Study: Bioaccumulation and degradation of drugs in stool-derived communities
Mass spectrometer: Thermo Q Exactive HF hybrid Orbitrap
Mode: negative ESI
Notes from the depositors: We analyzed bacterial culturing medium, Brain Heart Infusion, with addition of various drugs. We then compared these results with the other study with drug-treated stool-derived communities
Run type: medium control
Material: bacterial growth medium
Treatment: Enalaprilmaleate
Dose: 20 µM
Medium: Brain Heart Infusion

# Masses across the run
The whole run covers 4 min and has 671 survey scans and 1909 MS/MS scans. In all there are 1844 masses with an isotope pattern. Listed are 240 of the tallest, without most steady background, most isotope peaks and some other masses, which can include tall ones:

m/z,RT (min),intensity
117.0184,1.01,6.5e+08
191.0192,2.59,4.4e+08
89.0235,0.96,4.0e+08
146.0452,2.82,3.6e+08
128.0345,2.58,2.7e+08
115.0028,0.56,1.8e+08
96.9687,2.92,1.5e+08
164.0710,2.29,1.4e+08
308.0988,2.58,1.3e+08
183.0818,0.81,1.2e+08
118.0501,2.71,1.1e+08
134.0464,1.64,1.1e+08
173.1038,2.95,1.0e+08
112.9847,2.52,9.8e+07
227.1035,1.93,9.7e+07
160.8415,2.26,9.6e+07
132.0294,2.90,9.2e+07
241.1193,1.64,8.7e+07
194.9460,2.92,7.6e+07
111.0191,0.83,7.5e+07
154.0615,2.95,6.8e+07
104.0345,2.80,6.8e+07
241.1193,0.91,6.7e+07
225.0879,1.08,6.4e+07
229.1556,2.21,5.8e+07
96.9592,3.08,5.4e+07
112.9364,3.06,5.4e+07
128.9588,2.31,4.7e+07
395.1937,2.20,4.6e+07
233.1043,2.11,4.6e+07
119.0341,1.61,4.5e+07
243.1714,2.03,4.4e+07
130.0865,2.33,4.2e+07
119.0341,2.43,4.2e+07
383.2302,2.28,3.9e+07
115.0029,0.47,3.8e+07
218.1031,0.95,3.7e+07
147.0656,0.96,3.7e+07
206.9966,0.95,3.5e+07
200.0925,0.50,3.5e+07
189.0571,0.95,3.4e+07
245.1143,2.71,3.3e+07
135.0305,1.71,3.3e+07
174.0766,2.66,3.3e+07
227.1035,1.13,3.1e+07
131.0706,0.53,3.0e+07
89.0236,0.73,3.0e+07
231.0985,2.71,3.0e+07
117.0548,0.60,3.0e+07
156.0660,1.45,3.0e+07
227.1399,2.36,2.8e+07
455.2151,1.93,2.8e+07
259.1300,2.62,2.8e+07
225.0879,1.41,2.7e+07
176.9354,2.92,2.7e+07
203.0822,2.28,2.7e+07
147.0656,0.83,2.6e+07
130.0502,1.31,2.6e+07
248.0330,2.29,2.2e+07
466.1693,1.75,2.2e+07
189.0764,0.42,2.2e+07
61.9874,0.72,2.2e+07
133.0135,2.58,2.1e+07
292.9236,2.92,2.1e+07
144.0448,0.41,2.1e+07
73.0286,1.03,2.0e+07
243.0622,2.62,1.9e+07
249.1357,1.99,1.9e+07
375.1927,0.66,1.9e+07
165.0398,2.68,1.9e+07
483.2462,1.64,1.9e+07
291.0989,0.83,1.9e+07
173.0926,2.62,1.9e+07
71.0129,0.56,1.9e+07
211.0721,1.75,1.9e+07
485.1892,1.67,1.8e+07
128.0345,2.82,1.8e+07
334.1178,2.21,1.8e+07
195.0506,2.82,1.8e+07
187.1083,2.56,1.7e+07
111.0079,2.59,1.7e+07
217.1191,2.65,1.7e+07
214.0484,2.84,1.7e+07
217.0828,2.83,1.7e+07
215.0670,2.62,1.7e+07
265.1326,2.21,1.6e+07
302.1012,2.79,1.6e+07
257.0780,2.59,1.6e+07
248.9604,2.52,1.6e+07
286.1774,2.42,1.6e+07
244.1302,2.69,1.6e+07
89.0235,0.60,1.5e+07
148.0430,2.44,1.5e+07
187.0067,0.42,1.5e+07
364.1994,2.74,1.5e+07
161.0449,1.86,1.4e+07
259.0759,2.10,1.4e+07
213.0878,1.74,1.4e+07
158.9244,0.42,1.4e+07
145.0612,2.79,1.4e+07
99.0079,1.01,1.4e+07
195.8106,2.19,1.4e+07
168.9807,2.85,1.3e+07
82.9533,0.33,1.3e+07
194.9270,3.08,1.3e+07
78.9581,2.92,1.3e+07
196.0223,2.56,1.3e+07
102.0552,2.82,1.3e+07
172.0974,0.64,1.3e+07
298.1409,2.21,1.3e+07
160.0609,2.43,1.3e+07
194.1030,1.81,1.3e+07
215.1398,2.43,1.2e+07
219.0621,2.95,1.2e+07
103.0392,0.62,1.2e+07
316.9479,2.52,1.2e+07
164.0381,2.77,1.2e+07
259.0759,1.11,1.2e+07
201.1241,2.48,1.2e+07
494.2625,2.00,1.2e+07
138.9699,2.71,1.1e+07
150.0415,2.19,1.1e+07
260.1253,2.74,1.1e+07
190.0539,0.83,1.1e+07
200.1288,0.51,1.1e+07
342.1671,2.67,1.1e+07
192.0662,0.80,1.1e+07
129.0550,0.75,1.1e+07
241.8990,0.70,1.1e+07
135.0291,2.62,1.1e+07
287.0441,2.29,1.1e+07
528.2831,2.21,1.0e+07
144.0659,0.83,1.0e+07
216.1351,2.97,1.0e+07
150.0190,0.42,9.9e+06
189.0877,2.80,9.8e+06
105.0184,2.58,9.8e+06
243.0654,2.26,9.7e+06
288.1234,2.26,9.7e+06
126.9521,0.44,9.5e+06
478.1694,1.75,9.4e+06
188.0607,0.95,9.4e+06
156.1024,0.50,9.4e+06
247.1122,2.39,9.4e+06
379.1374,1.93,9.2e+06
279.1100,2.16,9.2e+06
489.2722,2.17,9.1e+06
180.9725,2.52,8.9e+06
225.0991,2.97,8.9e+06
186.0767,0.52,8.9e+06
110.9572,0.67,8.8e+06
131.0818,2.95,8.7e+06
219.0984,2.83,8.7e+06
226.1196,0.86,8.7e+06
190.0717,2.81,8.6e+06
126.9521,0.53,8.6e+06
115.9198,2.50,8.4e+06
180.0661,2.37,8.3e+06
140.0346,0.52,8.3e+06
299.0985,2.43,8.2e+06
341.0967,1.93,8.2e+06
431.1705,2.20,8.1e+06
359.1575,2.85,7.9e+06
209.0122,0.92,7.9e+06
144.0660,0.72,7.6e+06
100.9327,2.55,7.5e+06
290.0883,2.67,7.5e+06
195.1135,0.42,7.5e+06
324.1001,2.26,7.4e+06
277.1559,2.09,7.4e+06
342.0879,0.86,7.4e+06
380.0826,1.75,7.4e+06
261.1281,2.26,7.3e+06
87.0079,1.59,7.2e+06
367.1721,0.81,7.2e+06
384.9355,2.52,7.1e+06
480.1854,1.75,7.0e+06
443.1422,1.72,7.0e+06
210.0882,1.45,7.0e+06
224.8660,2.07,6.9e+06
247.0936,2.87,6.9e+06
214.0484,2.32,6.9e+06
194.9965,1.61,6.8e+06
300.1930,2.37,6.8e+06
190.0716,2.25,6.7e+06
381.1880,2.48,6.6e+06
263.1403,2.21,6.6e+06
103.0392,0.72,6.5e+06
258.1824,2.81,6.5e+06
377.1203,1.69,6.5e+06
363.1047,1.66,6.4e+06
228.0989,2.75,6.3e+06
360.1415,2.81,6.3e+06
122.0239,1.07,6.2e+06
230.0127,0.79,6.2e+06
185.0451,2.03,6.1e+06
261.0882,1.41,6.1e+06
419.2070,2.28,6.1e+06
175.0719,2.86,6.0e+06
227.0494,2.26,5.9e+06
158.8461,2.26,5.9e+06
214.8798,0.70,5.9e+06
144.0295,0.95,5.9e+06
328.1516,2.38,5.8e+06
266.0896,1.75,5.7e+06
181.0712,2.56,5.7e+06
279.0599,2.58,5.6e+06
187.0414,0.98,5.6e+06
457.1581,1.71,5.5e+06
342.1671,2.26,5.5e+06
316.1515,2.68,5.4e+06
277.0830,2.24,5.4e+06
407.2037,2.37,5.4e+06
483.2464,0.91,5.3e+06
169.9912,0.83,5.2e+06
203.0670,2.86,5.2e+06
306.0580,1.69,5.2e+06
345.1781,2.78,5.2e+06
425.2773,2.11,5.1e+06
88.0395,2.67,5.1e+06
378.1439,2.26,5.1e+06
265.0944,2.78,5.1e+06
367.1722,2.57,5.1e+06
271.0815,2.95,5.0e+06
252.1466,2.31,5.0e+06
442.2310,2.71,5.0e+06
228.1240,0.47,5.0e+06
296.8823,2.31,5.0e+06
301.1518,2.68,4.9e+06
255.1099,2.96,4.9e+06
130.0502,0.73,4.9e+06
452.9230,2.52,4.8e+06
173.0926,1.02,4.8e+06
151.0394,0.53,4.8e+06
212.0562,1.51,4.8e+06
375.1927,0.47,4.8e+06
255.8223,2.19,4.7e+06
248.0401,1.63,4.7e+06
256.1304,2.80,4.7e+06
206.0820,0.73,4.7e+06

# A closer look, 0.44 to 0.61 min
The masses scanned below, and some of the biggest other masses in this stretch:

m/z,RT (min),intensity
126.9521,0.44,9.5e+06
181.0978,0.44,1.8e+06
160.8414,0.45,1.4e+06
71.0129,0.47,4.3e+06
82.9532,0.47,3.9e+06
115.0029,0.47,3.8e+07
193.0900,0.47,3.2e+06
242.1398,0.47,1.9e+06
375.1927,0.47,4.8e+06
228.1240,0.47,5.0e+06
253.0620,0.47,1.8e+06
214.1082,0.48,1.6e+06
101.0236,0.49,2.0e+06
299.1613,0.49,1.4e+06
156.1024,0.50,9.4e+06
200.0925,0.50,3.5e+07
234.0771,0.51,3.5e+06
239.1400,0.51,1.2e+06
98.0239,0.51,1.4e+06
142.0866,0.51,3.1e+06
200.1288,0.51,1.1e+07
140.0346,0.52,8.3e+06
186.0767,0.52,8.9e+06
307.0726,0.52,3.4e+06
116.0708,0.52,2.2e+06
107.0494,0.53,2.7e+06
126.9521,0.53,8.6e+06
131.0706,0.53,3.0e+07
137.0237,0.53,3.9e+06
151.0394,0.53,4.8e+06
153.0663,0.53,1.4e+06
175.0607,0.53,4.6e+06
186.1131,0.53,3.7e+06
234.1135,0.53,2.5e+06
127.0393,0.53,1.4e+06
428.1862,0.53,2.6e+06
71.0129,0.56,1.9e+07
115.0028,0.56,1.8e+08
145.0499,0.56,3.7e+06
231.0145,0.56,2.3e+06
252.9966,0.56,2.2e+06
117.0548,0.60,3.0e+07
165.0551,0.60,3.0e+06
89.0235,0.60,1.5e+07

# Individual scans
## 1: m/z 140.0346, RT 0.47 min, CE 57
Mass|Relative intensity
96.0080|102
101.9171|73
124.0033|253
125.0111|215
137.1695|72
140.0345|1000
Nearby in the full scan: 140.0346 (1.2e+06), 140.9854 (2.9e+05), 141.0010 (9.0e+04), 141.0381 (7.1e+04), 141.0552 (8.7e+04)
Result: Tentative composition C6H6NO3-.
Peaks: 96.0080 C4H2NO2- (loss of C2H4O); 140.0345 C6H6NO3- (precursor)

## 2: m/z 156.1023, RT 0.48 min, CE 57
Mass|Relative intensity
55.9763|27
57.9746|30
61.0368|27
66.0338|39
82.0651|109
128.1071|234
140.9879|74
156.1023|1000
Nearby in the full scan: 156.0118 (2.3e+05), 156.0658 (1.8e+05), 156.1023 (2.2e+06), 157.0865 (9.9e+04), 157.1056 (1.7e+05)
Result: The ion is C8H14NO2-.
Peaks: 66.0338 C4H4N- (loss of C4H10O2); 82.0651 C5H8N- (loss of C3H6O2); 128.1071 C7H14NO- (loss of CO); 156.1023 C8H14NO2- (precursor)

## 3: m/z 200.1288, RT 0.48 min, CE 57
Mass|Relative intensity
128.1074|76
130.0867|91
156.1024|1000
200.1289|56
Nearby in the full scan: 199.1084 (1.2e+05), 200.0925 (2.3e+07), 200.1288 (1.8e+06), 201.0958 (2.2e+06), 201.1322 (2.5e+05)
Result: C10H18NO3-; most likely C10H19NO3 as [M-H]-. No structure assigned. Likely class: Carboxylic acids and derivatives. The spectrum may be mixed.
Peaks: 128.1074 C7H14NO- (loss of C3H4O2); 130.0867 C6H12NO2- (loss of C4H6O); 156.1024 C8H14NO2- (loss of C2H4O); 200.1289 C10H18NO3- (precursor)

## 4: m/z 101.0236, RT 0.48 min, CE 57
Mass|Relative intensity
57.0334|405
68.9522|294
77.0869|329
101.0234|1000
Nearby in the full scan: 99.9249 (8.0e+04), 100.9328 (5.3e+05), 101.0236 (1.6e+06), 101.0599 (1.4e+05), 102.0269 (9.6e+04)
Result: Tentative composition C4H5O3-.

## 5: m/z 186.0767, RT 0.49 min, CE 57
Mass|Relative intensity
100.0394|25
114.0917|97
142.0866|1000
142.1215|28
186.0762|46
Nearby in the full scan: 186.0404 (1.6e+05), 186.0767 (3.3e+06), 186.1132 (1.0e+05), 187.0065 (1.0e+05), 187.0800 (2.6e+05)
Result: C8H12NO4-; most likely C8H13NO4 as [M-H]-. No structure assigned.
Peaks: 114.0917 C6H12NO- (loss of C2O3); 142.0866 C7H12NO2- (loss of CO2); 186.0762 C8H12NO4- (precursor)

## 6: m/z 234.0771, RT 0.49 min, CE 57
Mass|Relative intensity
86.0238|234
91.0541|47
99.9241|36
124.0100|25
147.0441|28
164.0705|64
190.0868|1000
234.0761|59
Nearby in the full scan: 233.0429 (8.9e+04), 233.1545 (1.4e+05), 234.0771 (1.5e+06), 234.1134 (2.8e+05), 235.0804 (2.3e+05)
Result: C12H12NO4-; most likely C12H13NO4 as [M-H]-. No structure assigned. Likely class: Carboxylic acids and derivatives.
Possible structures for C12H13NO4 [M-H]- (probability): 2-(2-oxopropanoylamino)-3-phenylpropanoic acid, CC(=O)C(=O)NC(Cc1ccccc1)C(=O)O: 29%; 2-[[(2S)-oxirane-2-carbonyl]amino]-3-phenylpropanoic acid, O=C(O)C(Cc1ccccc1)NC(=O)C1CO1: 5%; 2-(2-carboxyethylideneamino)-3-phenylpropanoic acid, O=C(O)CC=NC(Cc1ccccc1)C(=O)O: 4%; none of these: 62%
Peaks: 86.0238 C3H4NO2-; 91.0541 C7H7-; 164.0705 C9H10NO2- (loss of C3H2O2); 190.0868 C11H12NO2- (loss of CO2); 234.0761 C12H12NO4- (precursor)

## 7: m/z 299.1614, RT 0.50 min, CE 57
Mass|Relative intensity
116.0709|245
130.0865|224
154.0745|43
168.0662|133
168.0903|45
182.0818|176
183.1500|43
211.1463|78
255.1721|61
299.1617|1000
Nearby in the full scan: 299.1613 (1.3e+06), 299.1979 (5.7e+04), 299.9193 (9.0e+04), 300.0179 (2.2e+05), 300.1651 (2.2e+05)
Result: C14H23N2O5-; most likely C14H24N2O5 as [M-H]-. No structure assigned. Likely class: Carboxylic acids and derivatives.
Peaks: 116.0709 C5H10NO2-; 130.0865 C6H12NO2-; 168.0662 C8H10NO3-; 182.0818 C9H12NO3-; 183.1500 C10H19N2O-; 299.1617 C14H23N2O5- (precursor)

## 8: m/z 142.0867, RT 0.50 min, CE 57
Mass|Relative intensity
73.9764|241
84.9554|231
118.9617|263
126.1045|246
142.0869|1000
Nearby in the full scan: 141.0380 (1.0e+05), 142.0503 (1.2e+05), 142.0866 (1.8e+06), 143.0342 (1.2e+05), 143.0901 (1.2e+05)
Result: Appears at about the same time as scan 5, which has this ion among its fragments, so it may be a piece formed before the scan. Without that clue: Tentative composition C7H12NO2-.

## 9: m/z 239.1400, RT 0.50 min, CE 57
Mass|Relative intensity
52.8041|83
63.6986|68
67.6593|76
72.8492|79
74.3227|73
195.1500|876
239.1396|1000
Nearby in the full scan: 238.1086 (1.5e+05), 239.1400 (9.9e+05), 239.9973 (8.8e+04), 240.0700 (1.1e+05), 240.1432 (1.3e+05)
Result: Tentative composition C12H19N2O3-. A better scan would help confirm this.
Peaks: 195.1500 C11H19N2O- (loss of CO2); 239.1396 C12H19N2O3- (precursor)

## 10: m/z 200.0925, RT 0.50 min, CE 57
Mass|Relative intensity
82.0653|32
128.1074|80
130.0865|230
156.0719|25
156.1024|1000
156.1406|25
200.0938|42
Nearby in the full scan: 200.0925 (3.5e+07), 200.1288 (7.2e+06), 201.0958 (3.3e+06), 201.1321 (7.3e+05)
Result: C9H14NO4-; most likely C9H15NO4 as [M-H]-. No structure assigned.
Possible structures for C9H15NO4 [M-H]- (probability): 4-methyl-2-(2-oxopropanoylamino)pentanoic acid, CC(=O)C(=O)NC(CC(C)C)C(=O)O: 10%; none of these: 90%
Peaks: 128.1074 C7H14NO- (loss of C2O3); 130.0865 C6H12NO2- (loss of C3H2O2); 156.1024 C8H14NO2- (loss of CO2)

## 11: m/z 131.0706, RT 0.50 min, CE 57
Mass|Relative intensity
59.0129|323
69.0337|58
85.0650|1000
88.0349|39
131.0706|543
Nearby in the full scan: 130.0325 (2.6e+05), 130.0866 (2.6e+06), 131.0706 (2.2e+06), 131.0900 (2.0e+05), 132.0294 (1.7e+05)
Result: The ion is C6H11O3-.
Peaks: 59.0129 C2H3O2- (loss of C4H8O); 69.0337 C4H5O- (loss of C2H6O2); 85.0650 C5H9O- (loss of CH2O2); 131.0706 C6H11O3- (precursor)

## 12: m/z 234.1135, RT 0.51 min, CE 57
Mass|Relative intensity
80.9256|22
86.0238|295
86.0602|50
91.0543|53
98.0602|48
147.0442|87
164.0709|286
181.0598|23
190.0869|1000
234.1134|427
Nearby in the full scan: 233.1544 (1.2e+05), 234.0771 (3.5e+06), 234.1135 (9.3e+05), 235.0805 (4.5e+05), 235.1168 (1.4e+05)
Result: C13H16NO3-; most likely C13H17NO3 as [M-H]-. No structure assigned. A better scan would help confirm this. The spectrum may be mixed.
Possible structures for C13H17NO3 [M-H]- (probability): CC(CC=O)NC(Cc1ccccc1)C(=O)O (in silico): 13%; Phe-C4:0, CCCC(=O)NC(Cc1ccccc1)C(=O)O: 6%; none of these: 81%
Peaks: 86.0238 C3H4NO2-; 86.0602 C4H8NO-; 91.0543 C7H7-; 98.0602 C5H8NO-; 147.0442 C9H7O2- (loss of C4H9NO); 164.0709 C9H10NO2- (loss of C4H6O); 190.0869 C11H12NO2- (loss of C2H4O); 234.1134 C13H16NO3- (precursor)

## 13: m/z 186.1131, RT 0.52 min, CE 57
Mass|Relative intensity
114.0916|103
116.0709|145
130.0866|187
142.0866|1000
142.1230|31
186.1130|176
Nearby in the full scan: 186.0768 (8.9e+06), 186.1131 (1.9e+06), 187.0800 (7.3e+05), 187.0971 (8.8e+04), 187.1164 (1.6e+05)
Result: C9H16NO3-; most likely C9H17NO3 as [M-H]-. No structure assigned. Likely class: Carboxylic acids and derivatives.
Peaks: 114.0916 C6H12NO- (loss of C3H4O2); 116.0709 C5H10NO2- (loss of C4H6O); 130.0866 C6H12NO2- (loss of C3H4O); 142.0866 C7H12NO2- (loss of C2H4O); 186.1130 C9H16NO3- (precursor)

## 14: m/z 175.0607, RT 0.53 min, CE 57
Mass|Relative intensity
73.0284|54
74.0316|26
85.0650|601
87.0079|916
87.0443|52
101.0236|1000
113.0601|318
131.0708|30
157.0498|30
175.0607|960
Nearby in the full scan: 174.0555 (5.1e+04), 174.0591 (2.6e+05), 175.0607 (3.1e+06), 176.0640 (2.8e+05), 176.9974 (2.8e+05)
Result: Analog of 3-Hydroxyglutaric acid (O=C(O)CC(O)CC(=O)O); mass difference +28.0313, +C2H4. (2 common, 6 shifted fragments) Formula C7H12O5, [M-H]-. The scaffold is a hypothesis.
Peaks: 73.0284 C3H5O2-; 85.0650 C5H9O- (loss of C2H2O4); 87.0079 C3H3O3- (loss of C4H8O2); 87.0443 C4H7O2- (loss of C3H4O3); 101.0236 C4H5O3- (loss of C3H6O2); 113.0601 C6H9O2- (loss of CH2O3); 131.0708 C6H11O3- (loss of CO2); 157.0498 C7H9O4- (loss of H2O); 175.0607 C7H11O5- (precursor)

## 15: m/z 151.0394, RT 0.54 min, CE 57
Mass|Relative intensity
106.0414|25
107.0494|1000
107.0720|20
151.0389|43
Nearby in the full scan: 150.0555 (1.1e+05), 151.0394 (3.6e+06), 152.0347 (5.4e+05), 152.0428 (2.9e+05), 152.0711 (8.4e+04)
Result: C8H7O3-; most likely C8H8O3 as [M-H]-. No structure assigned. Likely class: Benzene and substituted derivatives.
Possible structures for C8H8O3 [M-H]- (probability): 2-Hydroxyphenylacetic acid, O=C(O)Cc1ccccc1O: 28%; 4-hydroxy-3-methylbenzoic acid, Cc1cc(C(=O)O)ccc1O: 8%; 3-Methylsalicylic acid, Cc1cccc(C(=O)O)c1O: 7%; 6-Methylsalicylic acid, Cc1cccc(O)c1C(=O)O: 6%; 5-Methylsalicylic acid, Cc1ccc(O)c(C(=O)O)c1: 4%; none of these: 47%
Peaks: 107.0494 C7H7O- (loss of CO2); 151.0389 C8H7O3- (precursor)

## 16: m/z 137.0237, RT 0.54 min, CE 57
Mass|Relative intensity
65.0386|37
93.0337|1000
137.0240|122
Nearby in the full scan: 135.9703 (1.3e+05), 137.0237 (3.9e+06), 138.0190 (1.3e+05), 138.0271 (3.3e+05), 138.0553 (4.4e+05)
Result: [M-H]- of C7H6O3; best candidate, uncertain: Salicylic acid, O=C(O)c1ccccc1O.
Possible structures for C7H6O3 [M-H]- (probability): Salicylic acid, O=C(O)c1ccccc1O: 54%; 4-Hydroxybenzoic acid, O=C(O)c1ccc(O)cc1: 13%; 5-oxocyclohexa-1,3-diene-1-carboxylic acid, O=C1C=CC=C(C(=O)O)C1: 4%; none of these: 29%
Peaks: 93.0337 C6H5O- (loss of CO2); 137.0240 C7H5O3- (precursor)

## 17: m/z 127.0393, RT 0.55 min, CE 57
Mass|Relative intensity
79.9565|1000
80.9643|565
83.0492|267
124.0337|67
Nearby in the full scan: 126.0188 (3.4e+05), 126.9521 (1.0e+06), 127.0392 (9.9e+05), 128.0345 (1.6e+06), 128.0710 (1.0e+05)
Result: Reads as inorganic or metal-containing ion. The spectrum may be mixed.

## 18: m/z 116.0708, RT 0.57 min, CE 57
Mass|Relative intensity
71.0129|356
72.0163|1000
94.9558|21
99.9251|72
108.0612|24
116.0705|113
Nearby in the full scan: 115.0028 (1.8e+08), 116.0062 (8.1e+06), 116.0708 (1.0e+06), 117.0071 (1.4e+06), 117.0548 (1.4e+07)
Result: C5H10NO2-; most likely C5H11NO2 as [M-H]-. No structure assigned. Some main peaks are unassigned, so the spectrum may be mixed. The spectrum may be mixed.

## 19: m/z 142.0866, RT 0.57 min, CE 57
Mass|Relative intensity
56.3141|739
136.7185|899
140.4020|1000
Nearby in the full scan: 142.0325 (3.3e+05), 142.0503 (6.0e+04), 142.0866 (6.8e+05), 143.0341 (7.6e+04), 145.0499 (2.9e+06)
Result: Elutes with scan 5, which has this ion among its fragments, so it may be a piece broken off in the ion source. Without that clue: Tentative composition C7H12NO2-. A better scan would help confirm this. Some main peaks are unassigned, so the spectrum may be mixed.

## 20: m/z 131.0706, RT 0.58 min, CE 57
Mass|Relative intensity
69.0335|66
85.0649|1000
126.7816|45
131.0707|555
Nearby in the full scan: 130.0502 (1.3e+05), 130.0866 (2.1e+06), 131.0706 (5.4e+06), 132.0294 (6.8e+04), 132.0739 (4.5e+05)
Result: The ion is C6H11O3-. Likely class: Fatty Acyls.
Peaks: 69.0335 C4H5O- (loss of C2H6O2); 85.0649 C5H9O- (loss of CH2O2); 131.0707 C6H11O3- (precursor)

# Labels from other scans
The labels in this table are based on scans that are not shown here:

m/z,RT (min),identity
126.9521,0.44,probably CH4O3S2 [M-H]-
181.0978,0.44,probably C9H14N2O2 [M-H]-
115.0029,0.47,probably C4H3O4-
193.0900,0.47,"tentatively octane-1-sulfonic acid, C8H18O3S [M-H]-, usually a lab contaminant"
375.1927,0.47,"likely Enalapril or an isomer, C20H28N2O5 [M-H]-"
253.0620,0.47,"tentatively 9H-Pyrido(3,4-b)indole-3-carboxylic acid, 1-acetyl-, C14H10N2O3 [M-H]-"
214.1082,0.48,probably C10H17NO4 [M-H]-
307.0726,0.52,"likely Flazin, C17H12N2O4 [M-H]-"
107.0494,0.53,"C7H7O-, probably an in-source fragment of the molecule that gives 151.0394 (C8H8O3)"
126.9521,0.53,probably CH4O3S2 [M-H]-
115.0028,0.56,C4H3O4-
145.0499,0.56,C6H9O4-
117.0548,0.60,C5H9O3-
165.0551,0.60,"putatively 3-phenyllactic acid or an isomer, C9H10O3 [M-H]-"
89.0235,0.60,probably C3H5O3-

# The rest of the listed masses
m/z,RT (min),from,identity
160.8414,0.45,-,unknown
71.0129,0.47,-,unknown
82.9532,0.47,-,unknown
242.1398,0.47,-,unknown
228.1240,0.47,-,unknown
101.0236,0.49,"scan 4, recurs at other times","tentatively C4H5O3- (perhaps background, or a peak's tail)"
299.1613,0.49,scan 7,probably C14H24N2O5 [M-H]-
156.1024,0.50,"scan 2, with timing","C8H14NO2-, probably an in-source fragment of the molecule that gives 200.0925 (C9H15NO4)"
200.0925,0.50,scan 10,probably C9H15NO4 [M-H]-
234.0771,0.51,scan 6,probably C12H13NO4 [M-H]-
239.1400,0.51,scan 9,tentatively C12H19N2O3-
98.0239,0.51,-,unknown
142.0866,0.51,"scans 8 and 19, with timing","C7H12NO2-, probably an in-source fragment of the molecule that gives 186.0767 (C8H13NO4)"
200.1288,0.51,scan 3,probably C10H19NO3 [M-H]- (the spectrum may be mixed)
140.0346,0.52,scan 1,tentatively C6H6NO3-
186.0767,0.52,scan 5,probably C8H13NO4 [M-H]-
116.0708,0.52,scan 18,probably C5H11NO2 [M-H]- (the spectrum may be mixed)
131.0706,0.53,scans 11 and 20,C6H11O3-
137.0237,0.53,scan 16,"tentatively Salicylic acid, C7H6O3 [M-H]-"
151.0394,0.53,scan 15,probably C8H8O3 [M-H]-
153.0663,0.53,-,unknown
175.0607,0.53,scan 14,probably C7H12O5 [M-H]-
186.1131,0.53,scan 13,probably C9H17NO3 [M-H]-
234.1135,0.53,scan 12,probably C13H17NO3 [M-H]- (the spectrum may be mixed)
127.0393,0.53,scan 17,probably an inorganic or metal-containing ion
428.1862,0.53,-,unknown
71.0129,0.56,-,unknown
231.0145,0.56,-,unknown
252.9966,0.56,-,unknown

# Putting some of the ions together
- At 0.50 min, 2 masses probably come from one molecule, C9H15NO4: 200.0925 [M-H]- and 156.1024 fragment.
- At 0.52 min, 2 masses probably come from one molecule, C8H13NO4: 186.0767 [M-H]- and 142.0866 fragment.
- At 0.53 min, 2 masses probably come from one molecule, C8H8O3: 151.0394 [M-H]- and 107.0494 fragment.